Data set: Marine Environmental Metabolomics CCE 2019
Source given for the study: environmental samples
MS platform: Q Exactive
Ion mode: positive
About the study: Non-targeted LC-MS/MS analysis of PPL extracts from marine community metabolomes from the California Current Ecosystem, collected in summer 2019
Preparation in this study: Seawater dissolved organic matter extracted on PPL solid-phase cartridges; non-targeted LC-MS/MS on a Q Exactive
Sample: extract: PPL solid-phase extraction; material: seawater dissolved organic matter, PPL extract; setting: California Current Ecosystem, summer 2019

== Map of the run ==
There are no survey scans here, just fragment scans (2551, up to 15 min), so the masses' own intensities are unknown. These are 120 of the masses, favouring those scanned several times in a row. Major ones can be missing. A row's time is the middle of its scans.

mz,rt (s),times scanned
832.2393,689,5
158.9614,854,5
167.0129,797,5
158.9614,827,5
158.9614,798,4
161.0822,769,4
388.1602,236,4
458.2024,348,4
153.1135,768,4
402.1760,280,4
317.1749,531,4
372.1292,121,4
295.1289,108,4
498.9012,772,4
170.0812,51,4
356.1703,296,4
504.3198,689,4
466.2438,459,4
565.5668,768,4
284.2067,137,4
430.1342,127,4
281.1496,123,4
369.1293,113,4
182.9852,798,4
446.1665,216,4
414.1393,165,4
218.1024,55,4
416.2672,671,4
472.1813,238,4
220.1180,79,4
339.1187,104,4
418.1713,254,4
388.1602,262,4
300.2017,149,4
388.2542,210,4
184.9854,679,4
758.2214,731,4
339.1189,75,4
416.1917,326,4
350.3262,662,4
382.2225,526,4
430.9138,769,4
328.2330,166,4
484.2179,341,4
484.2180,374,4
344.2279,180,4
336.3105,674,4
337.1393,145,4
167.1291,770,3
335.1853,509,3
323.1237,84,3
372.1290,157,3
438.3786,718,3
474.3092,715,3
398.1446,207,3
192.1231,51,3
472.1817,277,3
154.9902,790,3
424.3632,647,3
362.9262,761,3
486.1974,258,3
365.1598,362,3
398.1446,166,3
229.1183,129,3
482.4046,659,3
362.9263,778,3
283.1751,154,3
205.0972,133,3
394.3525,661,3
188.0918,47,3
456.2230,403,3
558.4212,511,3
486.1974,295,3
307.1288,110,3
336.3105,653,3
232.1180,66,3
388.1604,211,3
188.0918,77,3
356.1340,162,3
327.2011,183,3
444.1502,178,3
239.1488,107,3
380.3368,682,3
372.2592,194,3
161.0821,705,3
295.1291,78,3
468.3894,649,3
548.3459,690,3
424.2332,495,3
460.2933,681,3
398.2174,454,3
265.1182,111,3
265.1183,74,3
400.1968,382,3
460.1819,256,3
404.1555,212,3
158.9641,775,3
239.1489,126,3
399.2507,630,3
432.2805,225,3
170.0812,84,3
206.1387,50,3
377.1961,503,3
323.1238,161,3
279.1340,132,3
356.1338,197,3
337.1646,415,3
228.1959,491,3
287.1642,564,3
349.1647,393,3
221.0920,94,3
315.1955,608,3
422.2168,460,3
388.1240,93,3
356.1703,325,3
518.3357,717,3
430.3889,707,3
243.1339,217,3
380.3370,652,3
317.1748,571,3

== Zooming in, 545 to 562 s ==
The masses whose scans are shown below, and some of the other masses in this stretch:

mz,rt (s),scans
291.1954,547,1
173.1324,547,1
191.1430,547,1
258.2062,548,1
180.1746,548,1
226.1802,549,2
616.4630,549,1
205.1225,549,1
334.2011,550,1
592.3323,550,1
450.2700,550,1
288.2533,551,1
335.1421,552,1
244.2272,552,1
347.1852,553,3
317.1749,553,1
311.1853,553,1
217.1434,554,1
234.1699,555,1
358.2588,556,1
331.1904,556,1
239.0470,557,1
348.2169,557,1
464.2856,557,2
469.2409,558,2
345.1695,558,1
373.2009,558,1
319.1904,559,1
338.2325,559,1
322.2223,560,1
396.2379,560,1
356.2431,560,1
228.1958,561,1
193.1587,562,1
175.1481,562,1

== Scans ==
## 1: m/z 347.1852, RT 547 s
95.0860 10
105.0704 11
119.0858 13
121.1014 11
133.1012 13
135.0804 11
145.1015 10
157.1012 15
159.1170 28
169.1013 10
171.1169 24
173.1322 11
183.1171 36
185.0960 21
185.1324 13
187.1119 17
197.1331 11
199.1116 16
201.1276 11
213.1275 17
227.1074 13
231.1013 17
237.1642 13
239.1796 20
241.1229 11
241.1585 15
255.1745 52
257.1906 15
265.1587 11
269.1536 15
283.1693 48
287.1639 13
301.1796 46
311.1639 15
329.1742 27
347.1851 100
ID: Precursor loses CH2O2 to 301.1796, C2H4O2 to 287.1639, CH2O2 + H2O to 283.1693, C6H10O5 to 185.1324. Peaks explained: 283.1693 C19H23O2+, 255.1745 C18H23O+. C20H27O5+; most likely C20H26O5 as [M+H]+. No structure assigned.

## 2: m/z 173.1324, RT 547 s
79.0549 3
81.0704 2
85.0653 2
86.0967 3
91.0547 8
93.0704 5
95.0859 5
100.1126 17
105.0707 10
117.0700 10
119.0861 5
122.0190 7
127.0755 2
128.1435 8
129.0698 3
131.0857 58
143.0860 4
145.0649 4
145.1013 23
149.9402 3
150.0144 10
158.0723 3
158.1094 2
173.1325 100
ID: Peaks explained: 145.1013 C11H13+, 131.0857 C10H11+, 117.0700 C9H9+, 105.0707 C8H9+, 95.0859 C7H11+, 91.0547 C7H7+. The ion is C13H17+.
Candidates for C13H18O [M+H-H2O]+, with the chance of each:
- 0.05 10-tetracyclo[6.4.0.04,12.05,9]dodec-10-enylmethanol, OCC1=CC2C3CCC2C2CCC3C12
- 0.05 2,3,4,5,6,7,8,9-octahydro-1H-fluoren-9-ol, OC1C2=C(CCCC2)C2=C1CCCC2
- 0.90 other

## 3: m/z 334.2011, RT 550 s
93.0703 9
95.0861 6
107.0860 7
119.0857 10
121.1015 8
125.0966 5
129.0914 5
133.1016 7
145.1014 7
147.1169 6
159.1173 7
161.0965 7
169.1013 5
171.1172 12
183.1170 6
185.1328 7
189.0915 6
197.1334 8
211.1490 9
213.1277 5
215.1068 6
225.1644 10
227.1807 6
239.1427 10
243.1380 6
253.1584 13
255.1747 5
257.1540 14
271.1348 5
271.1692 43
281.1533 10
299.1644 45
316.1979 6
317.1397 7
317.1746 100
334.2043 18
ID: Precursor loses NH3 to 317.1746, H2O + NH3 to 299.1644. Fragments: 299.1644 C19H23O3+, 257.1540 C17H21O2+, 225.1644 C17H21+, 171.1172 C13H15+. C19H28NO4+; most likely C19H24O4 as [M+NH4]+. No structure assigned.

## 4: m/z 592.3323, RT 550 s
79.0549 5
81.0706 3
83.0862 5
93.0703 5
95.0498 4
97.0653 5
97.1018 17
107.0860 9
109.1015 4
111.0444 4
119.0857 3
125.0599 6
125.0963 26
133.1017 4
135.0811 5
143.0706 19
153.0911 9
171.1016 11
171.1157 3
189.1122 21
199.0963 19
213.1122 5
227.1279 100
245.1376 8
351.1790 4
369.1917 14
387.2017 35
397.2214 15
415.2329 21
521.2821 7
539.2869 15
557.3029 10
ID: Peaks explained: 387.2017 C19H31O8+, 227.1279 C12H19O4+, 189.1122 C9H17O4+, 125.0963 C8H13O+. Ion formula probably C28H50NO12+.

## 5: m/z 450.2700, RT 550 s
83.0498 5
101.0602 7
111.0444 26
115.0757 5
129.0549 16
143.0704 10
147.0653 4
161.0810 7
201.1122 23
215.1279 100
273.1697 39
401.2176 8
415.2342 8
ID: Assigned product ions: 273.1697 C14H25O5+, 215.1279 C11H19O4+, 201.1122 C10H17O4+, 143.0704 C7H11O3+, 129.0549 C6H9O3+, 111.0444 C6H7O2+. C21H40NO9+; most likely C21H36O9 as [M+NH4]+. No structure assigned.

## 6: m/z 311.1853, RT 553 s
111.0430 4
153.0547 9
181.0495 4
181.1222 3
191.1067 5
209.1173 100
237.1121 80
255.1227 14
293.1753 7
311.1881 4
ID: Precursor loses C4H8 to 255.1227. C17H27O5+; most likely C17H26O5 as [M+H]+. No structure assigned.

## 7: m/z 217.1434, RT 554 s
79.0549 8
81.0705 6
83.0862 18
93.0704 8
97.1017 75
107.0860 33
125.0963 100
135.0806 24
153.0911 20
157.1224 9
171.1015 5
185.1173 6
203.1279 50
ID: Likely Dimethyl azelate, COC(=O)CCCCCCCC(=O)OC (C11H20O4, [M+H]+). Likely class: Fatty Acyls.
Candidates for C11H20O4 [M+H]+, with the chance of each:
- 0.71 Dimethyl azelate, COC(=O)CCCCCCCC(=O)OC
- 0.04 10-Methoxy-10-oxodecanoic acid, COC(=O)CCCCCCCCC(=O)O
- 0.25 other

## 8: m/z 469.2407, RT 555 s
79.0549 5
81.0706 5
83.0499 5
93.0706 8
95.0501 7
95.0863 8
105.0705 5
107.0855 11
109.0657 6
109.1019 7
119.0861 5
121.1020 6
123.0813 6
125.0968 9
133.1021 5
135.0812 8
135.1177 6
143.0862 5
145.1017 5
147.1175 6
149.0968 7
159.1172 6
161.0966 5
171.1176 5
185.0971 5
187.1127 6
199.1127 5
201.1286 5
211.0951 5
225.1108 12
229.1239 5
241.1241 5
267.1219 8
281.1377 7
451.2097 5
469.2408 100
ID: C22H38NaO9+; most likely C22H38O9 as [M+Na]+. No structure assigned. Another ion of the same compound would help confirm this.

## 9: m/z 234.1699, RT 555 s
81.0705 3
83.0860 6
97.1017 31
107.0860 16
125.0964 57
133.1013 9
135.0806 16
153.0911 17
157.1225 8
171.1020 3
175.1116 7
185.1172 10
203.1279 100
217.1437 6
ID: Appears at about the same time as scan 7, and the two masses fit one molecule, C11H20O4, as [M+H]+ there and [M+NH4]+ here. Precursor loses CH5N to 203.1279. Assigned product ions: 203.1279 C10H19O4+, 153.0911 C9H13O2+, 125.0964 C8H13O+, 97.1017 C7H13+. Tentatively Dimethyl azelate, COC(=O)CCCCCCCC(=O)OC (C11H20O4, [M+NH4]+).
Candidates for C11H20O4 [M+NH4]+, with the chance of each:
- 0.51 Dimethyl azelate, COC(=O)CCCCCCCC(=O)OC
- 0.06 10-Methoxy-10-oxodecanoic acid, COC(=O)CCCCCCCCC(=O)O
- 0.43 other

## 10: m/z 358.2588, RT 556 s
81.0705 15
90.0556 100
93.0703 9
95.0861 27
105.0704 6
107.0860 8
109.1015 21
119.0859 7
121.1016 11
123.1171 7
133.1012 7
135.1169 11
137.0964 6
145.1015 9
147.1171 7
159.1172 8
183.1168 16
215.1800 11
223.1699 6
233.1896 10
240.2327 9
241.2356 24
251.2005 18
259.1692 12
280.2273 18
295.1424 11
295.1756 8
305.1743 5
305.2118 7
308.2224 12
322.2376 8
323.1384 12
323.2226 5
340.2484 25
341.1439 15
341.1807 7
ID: Fragments: 340.2484 C19H34NO4+, 95.0861 C7H11+, 90.0556 C3H8NO2+. C19H36NO5+; most likely C19H35NO5 as [M+H]+. No structure assigned. Likely class: Carboxylic acids and derivatives.

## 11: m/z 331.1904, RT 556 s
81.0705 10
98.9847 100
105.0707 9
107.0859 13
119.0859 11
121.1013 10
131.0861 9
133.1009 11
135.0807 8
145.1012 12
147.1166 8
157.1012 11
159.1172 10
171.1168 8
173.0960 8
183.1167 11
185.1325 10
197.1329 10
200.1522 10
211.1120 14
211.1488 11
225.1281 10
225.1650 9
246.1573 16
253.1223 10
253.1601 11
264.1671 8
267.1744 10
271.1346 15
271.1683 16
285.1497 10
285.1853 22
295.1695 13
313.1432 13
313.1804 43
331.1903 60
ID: Precursor loses H2O to 313.1804, 2 H2O to 295.1695, CH2O2 to 285.1853, C6H10O4 to 185.1325. Fragments: 313.1804 C20H25O3+, 285.1853 C19H25O2+, 271.1346 C17H19O3+, 211.1120 C15H15O+. The ion is C20H27O4+.

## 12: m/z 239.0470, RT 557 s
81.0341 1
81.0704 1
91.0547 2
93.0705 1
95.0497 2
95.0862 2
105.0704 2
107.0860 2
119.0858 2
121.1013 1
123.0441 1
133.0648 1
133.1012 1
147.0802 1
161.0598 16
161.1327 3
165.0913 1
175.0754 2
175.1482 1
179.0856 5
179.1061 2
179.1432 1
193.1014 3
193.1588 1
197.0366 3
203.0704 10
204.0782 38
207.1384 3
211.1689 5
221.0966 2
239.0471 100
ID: Precursor loses HCl to 203.0704. Assigned product ions: 203.0704 C12H11O3+, 197.0366 C10H10ClO2+, 175.0754 C11H11O2+, 161.0598 C10H9O2+, 119.0858 C9H11+, 91.0547 C7H7+. Ion formula probably C12H12ClO3+.

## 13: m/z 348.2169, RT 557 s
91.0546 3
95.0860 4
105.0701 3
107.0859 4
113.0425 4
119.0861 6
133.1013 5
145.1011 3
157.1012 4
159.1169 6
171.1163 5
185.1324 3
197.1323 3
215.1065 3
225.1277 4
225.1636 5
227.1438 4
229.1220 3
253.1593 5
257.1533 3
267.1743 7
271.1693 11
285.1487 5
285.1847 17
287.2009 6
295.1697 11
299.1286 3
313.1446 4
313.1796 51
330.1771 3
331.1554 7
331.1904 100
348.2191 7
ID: Precursor loses NH3 to 331.1904. Peaks explained: 295.1697 C20H23O2+, 271.1693 C18H23O2+. C20H30NO4+; most likely C20H26O4 as [M+NH4]+. No structure assigned.

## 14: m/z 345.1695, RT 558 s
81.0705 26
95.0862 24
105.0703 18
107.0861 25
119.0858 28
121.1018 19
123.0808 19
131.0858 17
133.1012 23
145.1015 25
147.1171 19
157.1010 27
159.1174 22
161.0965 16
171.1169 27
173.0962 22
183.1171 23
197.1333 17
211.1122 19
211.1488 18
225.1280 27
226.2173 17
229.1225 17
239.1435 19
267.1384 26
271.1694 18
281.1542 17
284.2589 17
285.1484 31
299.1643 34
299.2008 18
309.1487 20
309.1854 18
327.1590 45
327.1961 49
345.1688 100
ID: Precursor loses H2O to 327.1590, CH2O2 to 299.1643, C2H4O2 to 285.1484, C6H10O5 to 183.1171. Assigned product ions: 299.1643 C19H23O3+, 157.1010 C12H13+, 119.0858 C9H11+. The ion is C20H25O5+.

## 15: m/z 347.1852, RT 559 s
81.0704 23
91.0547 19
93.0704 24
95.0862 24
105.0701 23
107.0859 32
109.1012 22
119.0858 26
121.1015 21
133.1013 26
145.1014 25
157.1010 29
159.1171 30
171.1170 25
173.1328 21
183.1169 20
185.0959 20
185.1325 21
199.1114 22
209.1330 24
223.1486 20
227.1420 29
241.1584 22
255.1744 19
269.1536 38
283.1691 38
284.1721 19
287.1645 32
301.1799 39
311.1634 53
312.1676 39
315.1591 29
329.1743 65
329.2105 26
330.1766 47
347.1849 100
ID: Precursor loses CH4O to 315.1591, CH2O2 to 301.1799, C2H4O2 to 287.1645, CH2O2 + H2O to 283.1691. Fragments: 315.1591 C19H23O4+, 301.1799 C19H25O3+, 287.1645 C18H23O3+, 269.1536 C18H21O2+, 159.1171 C12H15+, 107.0859 C8H11+. The ion is C20H27O5+.

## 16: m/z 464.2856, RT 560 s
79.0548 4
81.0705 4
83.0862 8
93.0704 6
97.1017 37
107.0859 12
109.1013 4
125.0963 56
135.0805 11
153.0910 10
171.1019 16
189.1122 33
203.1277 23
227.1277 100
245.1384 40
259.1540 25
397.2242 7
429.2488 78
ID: Elutes with scan 8, and together they fit one molecule, C22H38O9, as [M+Na]+ there and [M+NH4]+ here. So this ion is probably C22H42NO9+.
Candidates for C22H38O9 [M+NH4]+, with the chance of each:
- 0.05 COC(=O)CCCCCCCC(=O)OCC(O)COC(=O)CCCCCCCC(=O)O (in silico)
- 0.04 COC(=O)CCCCCCCC(=O)OC(CO)COC(=O)CCCCCCCC(=O)O (in silico)
- 0.04 COC(=O)CCCCCCCC(=O)OCC(CO)OC(=O)CCCCCCCC(=O)O (in silico)
- 0.87 other

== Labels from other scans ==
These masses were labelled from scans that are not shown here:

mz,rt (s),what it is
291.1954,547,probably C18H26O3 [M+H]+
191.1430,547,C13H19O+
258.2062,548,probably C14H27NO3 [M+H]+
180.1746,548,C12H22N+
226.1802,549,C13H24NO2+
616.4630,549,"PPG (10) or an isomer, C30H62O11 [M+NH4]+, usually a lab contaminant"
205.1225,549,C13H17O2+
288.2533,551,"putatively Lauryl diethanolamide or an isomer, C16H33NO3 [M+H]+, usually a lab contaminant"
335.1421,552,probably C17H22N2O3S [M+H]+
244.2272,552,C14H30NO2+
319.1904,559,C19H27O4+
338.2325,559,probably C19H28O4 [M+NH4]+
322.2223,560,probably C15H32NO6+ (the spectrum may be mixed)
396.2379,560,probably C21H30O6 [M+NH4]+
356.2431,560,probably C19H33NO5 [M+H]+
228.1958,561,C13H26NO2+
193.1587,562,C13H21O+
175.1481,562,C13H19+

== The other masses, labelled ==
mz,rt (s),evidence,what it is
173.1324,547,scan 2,C13H17+
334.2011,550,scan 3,probably C19H24O4 [M+NH4]+
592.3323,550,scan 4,tentatively C28H50NO12+
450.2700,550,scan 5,probably C21H36O9 [M+NH4]+
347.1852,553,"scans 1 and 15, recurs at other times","probably C20H26O5 [M+H]+ (perhaps background, or a peak's tail)"
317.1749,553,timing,probably [M+H]+ of the molecule that gives 334.2011 (C19H24O4)
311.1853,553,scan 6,probably C17H26O5 [M+H]+
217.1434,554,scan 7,"likely Dimethyl azelate, C11H20O4 [M+H]+"
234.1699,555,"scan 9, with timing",probably [M+NH4]+ of the molecule that gives 217.1434 (likely Dimethyl azelate)
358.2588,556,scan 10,probably C19H35NO5 [M+H]+
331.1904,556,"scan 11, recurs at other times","C20H27O4+ (perhaps background, or a peak's tail)"
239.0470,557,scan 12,tentatively C12H12ClO3+
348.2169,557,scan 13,probably C20H26O4 [M+NH4]+
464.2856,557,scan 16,probably C22H38O9 [M+NH4]+
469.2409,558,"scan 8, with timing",probably [M+Na]+ of the molecule that gives 464.2856 (C22H38O9)
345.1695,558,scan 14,C20H25O5+
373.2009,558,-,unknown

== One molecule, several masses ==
- At 550 s, 2 masses probably come from one molecule, C19H24O4: 334.2011 [M+NH4]+ and 317.1749 [M+H]+.
- At 554 s, 2 masses probably come from one molecule, likely Dimethyl azelate (C11H20O4): 217.1434 [M+H]+ and 234.1699 [M+NH4]+.
- At 557 s, 2 masses probably come from one molecule, C22H38O9: 464.2856 [M+NH4]+ and 469.2409 [M+Na]+.